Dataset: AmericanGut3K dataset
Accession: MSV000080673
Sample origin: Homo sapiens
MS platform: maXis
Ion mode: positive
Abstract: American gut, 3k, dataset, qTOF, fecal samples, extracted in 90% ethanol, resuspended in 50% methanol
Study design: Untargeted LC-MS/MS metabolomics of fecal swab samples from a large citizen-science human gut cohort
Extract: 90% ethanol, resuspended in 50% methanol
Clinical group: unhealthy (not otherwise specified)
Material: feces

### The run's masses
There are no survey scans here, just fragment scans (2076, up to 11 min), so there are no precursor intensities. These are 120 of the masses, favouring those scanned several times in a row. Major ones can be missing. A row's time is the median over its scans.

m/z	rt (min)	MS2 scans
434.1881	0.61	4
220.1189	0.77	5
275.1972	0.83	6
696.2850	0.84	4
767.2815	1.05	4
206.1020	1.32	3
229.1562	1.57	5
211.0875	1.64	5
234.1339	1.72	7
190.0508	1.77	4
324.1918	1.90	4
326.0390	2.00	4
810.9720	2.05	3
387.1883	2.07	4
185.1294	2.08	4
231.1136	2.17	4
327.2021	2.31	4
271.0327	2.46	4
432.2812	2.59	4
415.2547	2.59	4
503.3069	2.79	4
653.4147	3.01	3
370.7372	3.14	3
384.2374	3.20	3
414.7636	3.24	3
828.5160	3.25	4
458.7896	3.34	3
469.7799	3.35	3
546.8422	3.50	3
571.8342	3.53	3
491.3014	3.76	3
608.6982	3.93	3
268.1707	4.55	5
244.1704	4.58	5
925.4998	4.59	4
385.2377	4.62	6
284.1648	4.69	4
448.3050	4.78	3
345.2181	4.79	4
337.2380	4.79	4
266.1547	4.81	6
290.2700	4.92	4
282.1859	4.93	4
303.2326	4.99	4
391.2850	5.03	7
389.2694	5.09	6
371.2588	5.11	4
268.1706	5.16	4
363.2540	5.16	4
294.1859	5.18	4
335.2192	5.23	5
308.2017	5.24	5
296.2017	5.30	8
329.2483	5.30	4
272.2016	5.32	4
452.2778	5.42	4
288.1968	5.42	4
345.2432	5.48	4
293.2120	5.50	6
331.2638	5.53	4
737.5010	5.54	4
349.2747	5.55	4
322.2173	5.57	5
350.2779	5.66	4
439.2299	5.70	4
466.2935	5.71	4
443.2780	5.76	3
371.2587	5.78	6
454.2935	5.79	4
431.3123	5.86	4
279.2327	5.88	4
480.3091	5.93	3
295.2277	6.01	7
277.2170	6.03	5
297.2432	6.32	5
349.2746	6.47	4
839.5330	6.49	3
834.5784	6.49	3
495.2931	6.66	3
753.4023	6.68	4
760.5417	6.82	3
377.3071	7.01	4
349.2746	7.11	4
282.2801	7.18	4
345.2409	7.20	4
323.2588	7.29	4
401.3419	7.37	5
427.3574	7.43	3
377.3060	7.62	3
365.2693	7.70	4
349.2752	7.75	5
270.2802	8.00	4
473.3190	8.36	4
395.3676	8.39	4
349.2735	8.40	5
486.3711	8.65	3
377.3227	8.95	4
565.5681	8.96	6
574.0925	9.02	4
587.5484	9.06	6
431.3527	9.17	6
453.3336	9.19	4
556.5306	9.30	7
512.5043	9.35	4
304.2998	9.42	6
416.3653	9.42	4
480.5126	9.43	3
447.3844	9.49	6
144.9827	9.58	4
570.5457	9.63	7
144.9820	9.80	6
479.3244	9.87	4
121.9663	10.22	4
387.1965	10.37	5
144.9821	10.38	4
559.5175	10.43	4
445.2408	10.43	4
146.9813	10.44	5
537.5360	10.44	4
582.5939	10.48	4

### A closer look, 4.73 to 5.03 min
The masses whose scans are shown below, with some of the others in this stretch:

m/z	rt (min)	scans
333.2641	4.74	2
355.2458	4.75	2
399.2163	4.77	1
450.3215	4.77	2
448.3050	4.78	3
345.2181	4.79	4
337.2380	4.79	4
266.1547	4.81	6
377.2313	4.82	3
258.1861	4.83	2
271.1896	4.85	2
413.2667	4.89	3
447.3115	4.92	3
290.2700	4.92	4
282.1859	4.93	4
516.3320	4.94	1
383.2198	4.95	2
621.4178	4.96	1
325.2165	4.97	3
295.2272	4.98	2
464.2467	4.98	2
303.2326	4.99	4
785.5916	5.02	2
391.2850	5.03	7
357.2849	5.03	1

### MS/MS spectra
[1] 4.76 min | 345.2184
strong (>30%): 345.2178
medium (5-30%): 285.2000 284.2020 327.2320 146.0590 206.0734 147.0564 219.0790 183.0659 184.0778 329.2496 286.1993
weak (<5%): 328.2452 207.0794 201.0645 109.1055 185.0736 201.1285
Ion formula probably C20H29N2O3+. This scan alone may not settle the call.

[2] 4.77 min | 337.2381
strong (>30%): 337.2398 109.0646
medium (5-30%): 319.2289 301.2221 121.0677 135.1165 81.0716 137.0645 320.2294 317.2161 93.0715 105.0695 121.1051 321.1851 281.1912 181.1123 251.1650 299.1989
The ion is C20H33O4+.

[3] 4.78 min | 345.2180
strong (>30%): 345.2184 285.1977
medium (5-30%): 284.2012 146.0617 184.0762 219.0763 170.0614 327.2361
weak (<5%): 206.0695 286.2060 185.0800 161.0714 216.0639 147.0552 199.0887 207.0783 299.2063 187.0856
Likely formula C20H28N2O3 ([M+H]+, ion C20H29N2O3+). Confidence 0.82.
Assigned peaks: 146.0617 C9H8NO+ | 147.0552 C8H7N2O+ | 161.0714 C9H9N2O+ | 170.0614 C11H8NO+ | 184.0762 C12H10NO+ | 199.0887 C12H11N2O+ | 206.0695 C10H10N2O3+• | 207.0783 C10H11N2O3+ | 219.0763 C11H11N2O3+ | 284.2012 C19H26NO+ | 285.1977 C18H25N2O+ | 345.2184 C20H29N2O3+ precursor

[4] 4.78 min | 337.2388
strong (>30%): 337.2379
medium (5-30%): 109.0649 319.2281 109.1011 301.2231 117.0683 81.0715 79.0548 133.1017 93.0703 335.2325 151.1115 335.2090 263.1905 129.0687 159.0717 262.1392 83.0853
Ion formula probably C20H33O4+.

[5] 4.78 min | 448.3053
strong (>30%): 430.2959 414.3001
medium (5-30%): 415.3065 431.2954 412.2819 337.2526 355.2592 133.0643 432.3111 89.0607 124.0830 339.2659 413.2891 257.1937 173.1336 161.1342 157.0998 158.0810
The ion is C26H42NO5+. This scan alone may not settle the call.

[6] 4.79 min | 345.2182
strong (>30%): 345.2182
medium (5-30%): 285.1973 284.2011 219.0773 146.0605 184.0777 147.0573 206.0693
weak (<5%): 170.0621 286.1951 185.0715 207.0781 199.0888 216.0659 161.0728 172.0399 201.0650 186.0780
Likely formula C20H28N2O3 ([M+H]+, ion C20H29N2O3+). Confidence 0.83.
Assigned peaks: 146.0605 C9H8NO+ | 172.0399 C10H6NO2+ | 184.0777 C12H10NO+ | 185.0715 C11H9N2O+ | 199.0888 C12H11N2O+ | 206.0693 C10H10N2O3+• | 207.0781 C10H11N2O3+ | 216.0659 C12H10NO3+ | 219.0773 C11H11N2O3+ | 284.2011 C19H26NO+ | 285.1973 C18H25N2O+ | 286.1951 C19H26O2+• | 345.2182 C20H29N2O3+ precursor

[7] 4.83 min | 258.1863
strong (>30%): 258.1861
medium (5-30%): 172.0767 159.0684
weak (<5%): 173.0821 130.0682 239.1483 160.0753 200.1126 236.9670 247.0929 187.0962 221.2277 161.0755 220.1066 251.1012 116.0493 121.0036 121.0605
Likely formula C17H23NO ([M+H]+, ion C17H24NO+). This scan alone may not settle the call. Confidence 0.83.
Assigned peaks: 116.0493 C8H6N+ | 159.0684 C10H9NO+• | 172.0767 C11H10NO+ | 258.1861 C17H24NO+ precursor
Chance of each structure for C17H23NO [M+H]+: 2-n-octyl-4-hydroxyquinoline, CCCCCCCCc1cc(=O)c2ccccc2[nH]1, p=0.27 | 2-(5-methylheptyl)-1H-quinolin-4-one, CCC(C)CCCCc1cc(=O)c2ccccc2[nH]1, p=0.03 | 2-(4-methylheptyl)-1H-quinolin-4-one, CCCC(C)CCCc1cc(=O)c2ccccc2[nH]1, p=0.03 | other, p=0.67

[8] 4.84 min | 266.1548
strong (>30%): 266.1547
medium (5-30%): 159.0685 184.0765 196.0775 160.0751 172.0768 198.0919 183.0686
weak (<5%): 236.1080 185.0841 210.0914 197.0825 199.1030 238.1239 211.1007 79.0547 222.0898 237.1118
Ranked ion formulas (unconfirmed): C18H20NO+, score 0.80. If right, neutral C18H19NO, [M+H]+. Under C18H20NO+: fragments: 238.1239 C16H16NO+, 236.1080 C16H14NO+, 210.0914 C14H12NO+, 198.0919 C13H12NO+, 196.0775 C13H10NO+, 184.0765 C12H10NO+, 172.0768 C11H10NO+, 79.0547 C6H7+. Neutral losses: C2H4 to 238.1239.

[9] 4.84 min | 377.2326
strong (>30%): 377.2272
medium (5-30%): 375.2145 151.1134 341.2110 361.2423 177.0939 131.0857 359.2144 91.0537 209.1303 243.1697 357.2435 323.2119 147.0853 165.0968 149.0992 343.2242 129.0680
Low-mass fragments fit 151.1134 C10H15O+, 131.0857 C10H11+.

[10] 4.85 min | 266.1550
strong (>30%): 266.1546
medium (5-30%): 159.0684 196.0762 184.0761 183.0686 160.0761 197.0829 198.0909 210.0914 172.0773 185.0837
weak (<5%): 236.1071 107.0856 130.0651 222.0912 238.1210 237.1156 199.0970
Ranked ion formulas (unconfirmed): C18H20NO+, score 0.78. If right, neutral C18H19NO, [M+H]+. Under C18H20NO+: fragments: 236.1071 C16H14NO+, 222.0912 C15H12NO+, 210.0914 C14H12NO+, 196.0762 C13H10NO+, 184.0761 C12H10NO+, 172.0773 C11H10NO+, 160.0761 C10H10NO+, 130.0651 C9H8N+, 107.0856 C8H11+.

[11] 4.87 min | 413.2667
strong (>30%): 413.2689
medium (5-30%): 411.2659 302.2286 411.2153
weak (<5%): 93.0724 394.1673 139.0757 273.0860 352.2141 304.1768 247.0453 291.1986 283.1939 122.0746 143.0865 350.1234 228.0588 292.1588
Ion formula probably C24H38NaO4+. This scan alone may not settle the call.

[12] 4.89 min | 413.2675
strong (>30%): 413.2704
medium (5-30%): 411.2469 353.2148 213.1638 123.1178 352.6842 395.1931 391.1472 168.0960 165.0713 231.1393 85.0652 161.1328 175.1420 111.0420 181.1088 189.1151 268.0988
Ion formula probably C24H38NaO4+. This scan alone may not settle the call.

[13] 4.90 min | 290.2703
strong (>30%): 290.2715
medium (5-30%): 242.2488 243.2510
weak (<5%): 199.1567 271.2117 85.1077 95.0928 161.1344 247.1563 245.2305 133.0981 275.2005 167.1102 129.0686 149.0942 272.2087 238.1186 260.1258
Ion formula probably C16H36NO3+. This scan alone may not settle the call.

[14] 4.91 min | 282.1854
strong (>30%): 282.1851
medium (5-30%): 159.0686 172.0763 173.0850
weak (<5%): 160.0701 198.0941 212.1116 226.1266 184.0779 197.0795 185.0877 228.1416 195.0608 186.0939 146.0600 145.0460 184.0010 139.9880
Ion formula probably C19H24NO+. Confidence 0.89.
Assigned peaks: 146.0600 C9H8NO+ | 159.0686 C10H9NO+• | 172.0763 C11H10NO+ | 173.0850 C11H11NO+• | 282.1851 C19H24NO+ precursor
Chance of each structure for C19H23NO [M+H]+: CCC=CCCC1CCc2cc(=O)c3ccccc3n2C1, p=0.14 | 2-[(2E)-3,7-dimethylocta-2,6-dienyl]-1H-quinolin-4-one, CC(C)=CCCC(C)=CCc1cc(=O)c2ccccc2[nH]1, p=0.11 | other, p=0.75

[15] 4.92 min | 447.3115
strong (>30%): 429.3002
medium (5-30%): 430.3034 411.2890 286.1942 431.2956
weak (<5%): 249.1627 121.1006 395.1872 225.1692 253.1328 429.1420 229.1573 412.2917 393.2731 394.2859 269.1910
Ion formula probably C27H43O5+. Confidence 0.89.
Assigned peaks: 411.2890 C27H39O3+ | 429.3002 C27H41O4+
Chance of each structure for C27H42O5 [M+H]+: CC1CCC2(OC1)OC1CC3C4CCC5CC(O)CCC5(C)C4C(=O)C(O)C3(C)C1C2C, p=0.18 | CC(CCC(=O)O)C1CCC2(C)C3C(=O)CC4C(C)(C)C(O)CCC4(C)C3C(=O)CC12C, p=0.17 | other, p=0.65

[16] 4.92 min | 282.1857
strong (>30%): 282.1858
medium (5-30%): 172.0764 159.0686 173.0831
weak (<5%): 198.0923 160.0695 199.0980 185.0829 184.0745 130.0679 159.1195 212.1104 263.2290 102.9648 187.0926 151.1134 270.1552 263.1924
Likely formula C19H23NO ([M+H]+, ion C19H24NO+). Confidence 0.78.
Assigned peaks: 151.1134 C10H15O+ | 159.0686 C10H9NO+• | 172.0764 C11H10NO+ | 198.0923 C13H12NO+ | 282.1858 C19H24NO+ precursor
Chance of each structure for C19H23NO [M+H]+: CCC=CCCC1CCc2cc(=O)c3ccccc3n2C1, p=0.14 | 2-[(2E)-3,7-dimethylocta-2,6-dienyl]-1H-quinolin-4-one, CC(C)=CCCC(C)=CCc1cc(=O)c2ccccc2[nH]1, p=0.12 | other, p=0.74

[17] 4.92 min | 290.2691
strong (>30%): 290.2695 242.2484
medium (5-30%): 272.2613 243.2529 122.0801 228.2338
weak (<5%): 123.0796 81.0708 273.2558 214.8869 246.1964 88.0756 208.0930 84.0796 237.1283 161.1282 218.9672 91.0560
Ion formula probably C16H36NO3+. Confidence 0.78.
Assigned peaks: 81.0708 C6H9+ | 88.0756 C4H10NO+ | 228.2338 C14H30NO+ | 242.2484 C15H32NO+ | 272.2613 C16H34NO2+ | 290.2695 C16H36NO3+ precursor

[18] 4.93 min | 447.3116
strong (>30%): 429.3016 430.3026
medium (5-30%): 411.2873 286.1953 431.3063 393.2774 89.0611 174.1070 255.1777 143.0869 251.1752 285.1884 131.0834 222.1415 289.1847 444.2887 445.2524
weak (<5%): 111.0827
Likely formula C27H42O5 ([M+H]+, ion C27H43O5+). Confidence 0.81.
Assigned peaks: 143.0869 C11H11+ | 286.1953 C19H26O2+• | 429.3016 C27H41O4+
Chance of each structure for C27H42O5 [M+H]+: CC(CCC(=O)O)C1CCC2(C)C3C(=O)CC4C(C)(C)C(O)CCC4(C)C3C(=O)CC12C, p=0.38 | CC1CCC2(OC1)OC1CC3C4CCC5CC(O)CCC5(C)C4C(=O)C(O)C3(C)C1C2C, p=0.20 | Leontogenin, CC1CCC2(OC1)OC1CC3C4C(CCC3(C)C1C2C)C1(C)CCC(O)CC1(O)C4C=O, p=0.06 | other, p=0.36

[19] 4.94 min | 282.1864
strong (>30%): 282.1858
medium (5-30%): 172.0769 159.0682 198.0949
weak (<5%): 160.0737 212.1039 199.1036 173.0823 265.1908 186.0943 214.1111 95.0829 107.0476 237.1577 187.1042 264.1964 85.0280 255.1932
Likely formula C19H23NO ([M+H]+, ion C19H24NO+). This scan alone may not settle the call. Confidence 0.76.
Assigned peaks: 159.0682 C10H9NO+• | 172.0769 C11H10NO+ | 282.1858 C19H24NO+ precursor
Chance of each structure for C19H23NO [M+H]+: 2-[(2E)-3,7-dimethylocta-2,6-dienyl]-1H-quinolin-4-one, CC(C)=CCCC(C)=CCc1cc(=O)c2ccccc2[nH]1, p=0.17 | CCC=CCCC1CCc2cc(=O)c3ccccc3n2C1, p=0.10 | other, p=0.73

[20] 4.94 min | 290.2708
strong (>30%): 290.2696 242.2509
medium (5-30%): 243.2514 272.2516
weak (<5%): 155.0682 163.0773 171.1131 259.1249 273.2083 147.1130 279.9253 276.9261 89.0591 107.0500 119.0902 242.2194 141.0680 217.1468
The ion is C16H36NO3+. This scan alone may not settle the call.

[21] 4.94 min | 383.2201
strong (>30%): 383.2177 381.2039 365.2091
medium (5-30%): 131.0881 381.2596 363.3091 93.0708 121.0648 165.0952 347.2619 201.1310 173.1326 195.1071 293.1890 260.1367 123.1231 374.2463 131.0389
Low-mass fragments fit 173.1326 C13H17+, 93.0708 C7H9+.

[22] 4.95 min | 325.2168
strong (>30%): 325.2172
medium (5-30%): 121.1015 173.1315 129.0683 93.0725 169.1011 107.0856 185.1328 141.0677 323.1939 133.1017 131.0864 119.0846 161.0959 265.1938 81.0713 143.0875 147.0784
The ion is C22H29O2+. This scan alone may not settle the call.

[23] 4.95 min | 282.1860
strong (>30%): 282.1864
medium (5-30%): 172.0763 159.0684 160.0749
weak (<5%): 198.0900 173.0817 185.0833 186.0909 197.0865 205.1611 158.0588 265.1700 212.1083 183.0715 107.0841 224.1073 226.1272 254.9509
Likely formula C19H23NO ([M+H]+, ion C19H24NO+). Confidence 0.82. Class: Quinolines and derivatives.
Assigned peaks: 159.0684 C10H9NO+• | 172.0763 C11H10NO+ | 185.0833 C12H11NO+• | 212.1083 C14H14NO+ | 224.1073 C15H14NO+ | 282.1864 C19H24NO+ precursor
Chance of each structure for C19H23NO [M+H]+: 2-[(2E)-3,7-dimethylocta-2,6-dienyl]-1H-quinolin-4-one, CC(C)=CCCC(C)=CCc1cc(=O)c2ccccc2[nH]1, p=0.21 | CCC=CCCC1CCc2cc(=O)c3ccccc3n2C1, p=0.12 | CCCCCCC1C=Cc2cc(=O)c3ccccc3n2C1 (in silico), p=0.03 | other, p=0.64

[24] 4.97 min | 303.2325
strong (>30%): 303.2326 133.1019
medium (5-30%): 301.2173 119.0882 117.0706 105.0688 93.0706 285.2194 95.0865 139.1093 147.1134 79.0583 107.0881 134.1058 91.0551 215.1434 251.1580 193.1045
The ion is C20H31O2+.

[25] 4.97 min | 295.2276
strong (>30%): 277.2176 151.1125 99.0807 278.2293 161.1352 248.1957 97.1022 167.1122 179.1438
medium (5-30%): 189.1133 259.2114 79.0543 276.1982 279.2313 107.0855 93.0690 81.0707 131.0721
The ion is C18H31O3+.

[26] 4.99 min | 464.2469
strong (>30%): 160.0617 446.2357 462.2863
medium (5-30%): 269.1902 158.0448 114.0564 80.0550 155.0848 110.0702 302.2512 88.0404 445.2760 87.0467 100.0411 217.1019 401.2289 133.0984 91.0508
Ion formula probably C21H38NO10+. This scan alone may not settle the call.

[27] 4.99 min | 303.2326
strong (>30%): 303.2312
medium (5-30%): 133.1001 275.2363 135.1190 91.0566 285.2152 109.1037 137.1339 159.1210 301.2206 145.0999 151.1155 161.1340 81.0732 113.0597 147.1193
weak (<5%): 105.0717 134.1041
The ion is C20H31O2+. This scan alone may not settle the call.

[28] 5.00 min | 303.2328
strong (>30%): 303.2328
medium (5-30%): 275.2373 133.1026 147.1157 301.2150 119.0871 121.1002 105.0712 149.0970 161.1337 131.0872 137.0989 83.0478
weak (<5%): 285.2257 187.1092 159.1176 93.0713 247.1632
Low-mass fragments fit 161.1337 C12H17+, 159.1176 C12H15+, 119.0871 C9H11+, 105.0712 C8H9+, 93.0713 C7H9+.

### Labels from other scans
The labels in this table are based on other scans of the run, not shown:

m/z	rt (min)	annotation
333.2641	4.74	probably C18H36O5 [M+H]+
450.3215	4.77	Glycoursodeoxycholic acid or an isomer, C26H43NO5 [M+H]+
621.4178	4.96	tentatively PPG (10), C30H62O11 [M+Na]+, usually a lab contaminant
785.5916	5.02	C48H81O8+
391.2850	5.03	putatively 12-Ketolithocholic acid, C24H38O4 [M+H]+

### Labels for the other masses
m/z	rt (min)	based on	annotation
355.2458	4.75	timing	probably [M+Na]+ of the molecule that gives 333.2641 (C18H36O5)
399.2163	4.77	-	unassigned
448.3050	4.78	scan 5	probably C26H42NO5+
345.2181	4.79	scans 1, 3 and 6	probably C20H28N2O3 [M+H]+
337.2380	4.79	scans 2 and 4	probably C20H33O4+
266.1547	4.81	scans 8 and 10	unassigned
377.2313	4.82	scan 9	unassigned
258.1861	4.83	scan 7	probably C17H23NO [M+H]+
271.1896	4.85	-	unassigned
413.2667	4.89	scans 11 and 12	tentatively C24H38NaO4+
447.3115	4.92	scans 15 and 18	probably C27H42O5 [M+H]+
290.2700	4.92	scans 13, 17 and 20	tentatively C16H36NO3+
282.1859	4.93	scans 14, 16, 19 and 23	probably C19H23NO [M+H]+
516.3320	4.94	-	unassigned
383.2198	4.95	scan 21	unassigned
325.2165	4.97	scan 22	probably C22H29O2+
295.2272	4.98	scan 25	probably C18H31O3+
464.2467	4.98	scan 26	tentatively C21H38NO10+
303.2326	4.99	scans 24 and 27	probably C20H31O2+
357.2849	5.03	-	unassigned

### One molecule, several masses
- At 4.74 min, 2 masses probably come from one molecule, C18H36O5: 333.2641 [M+H]+ and 355.2458 [M+Na]+.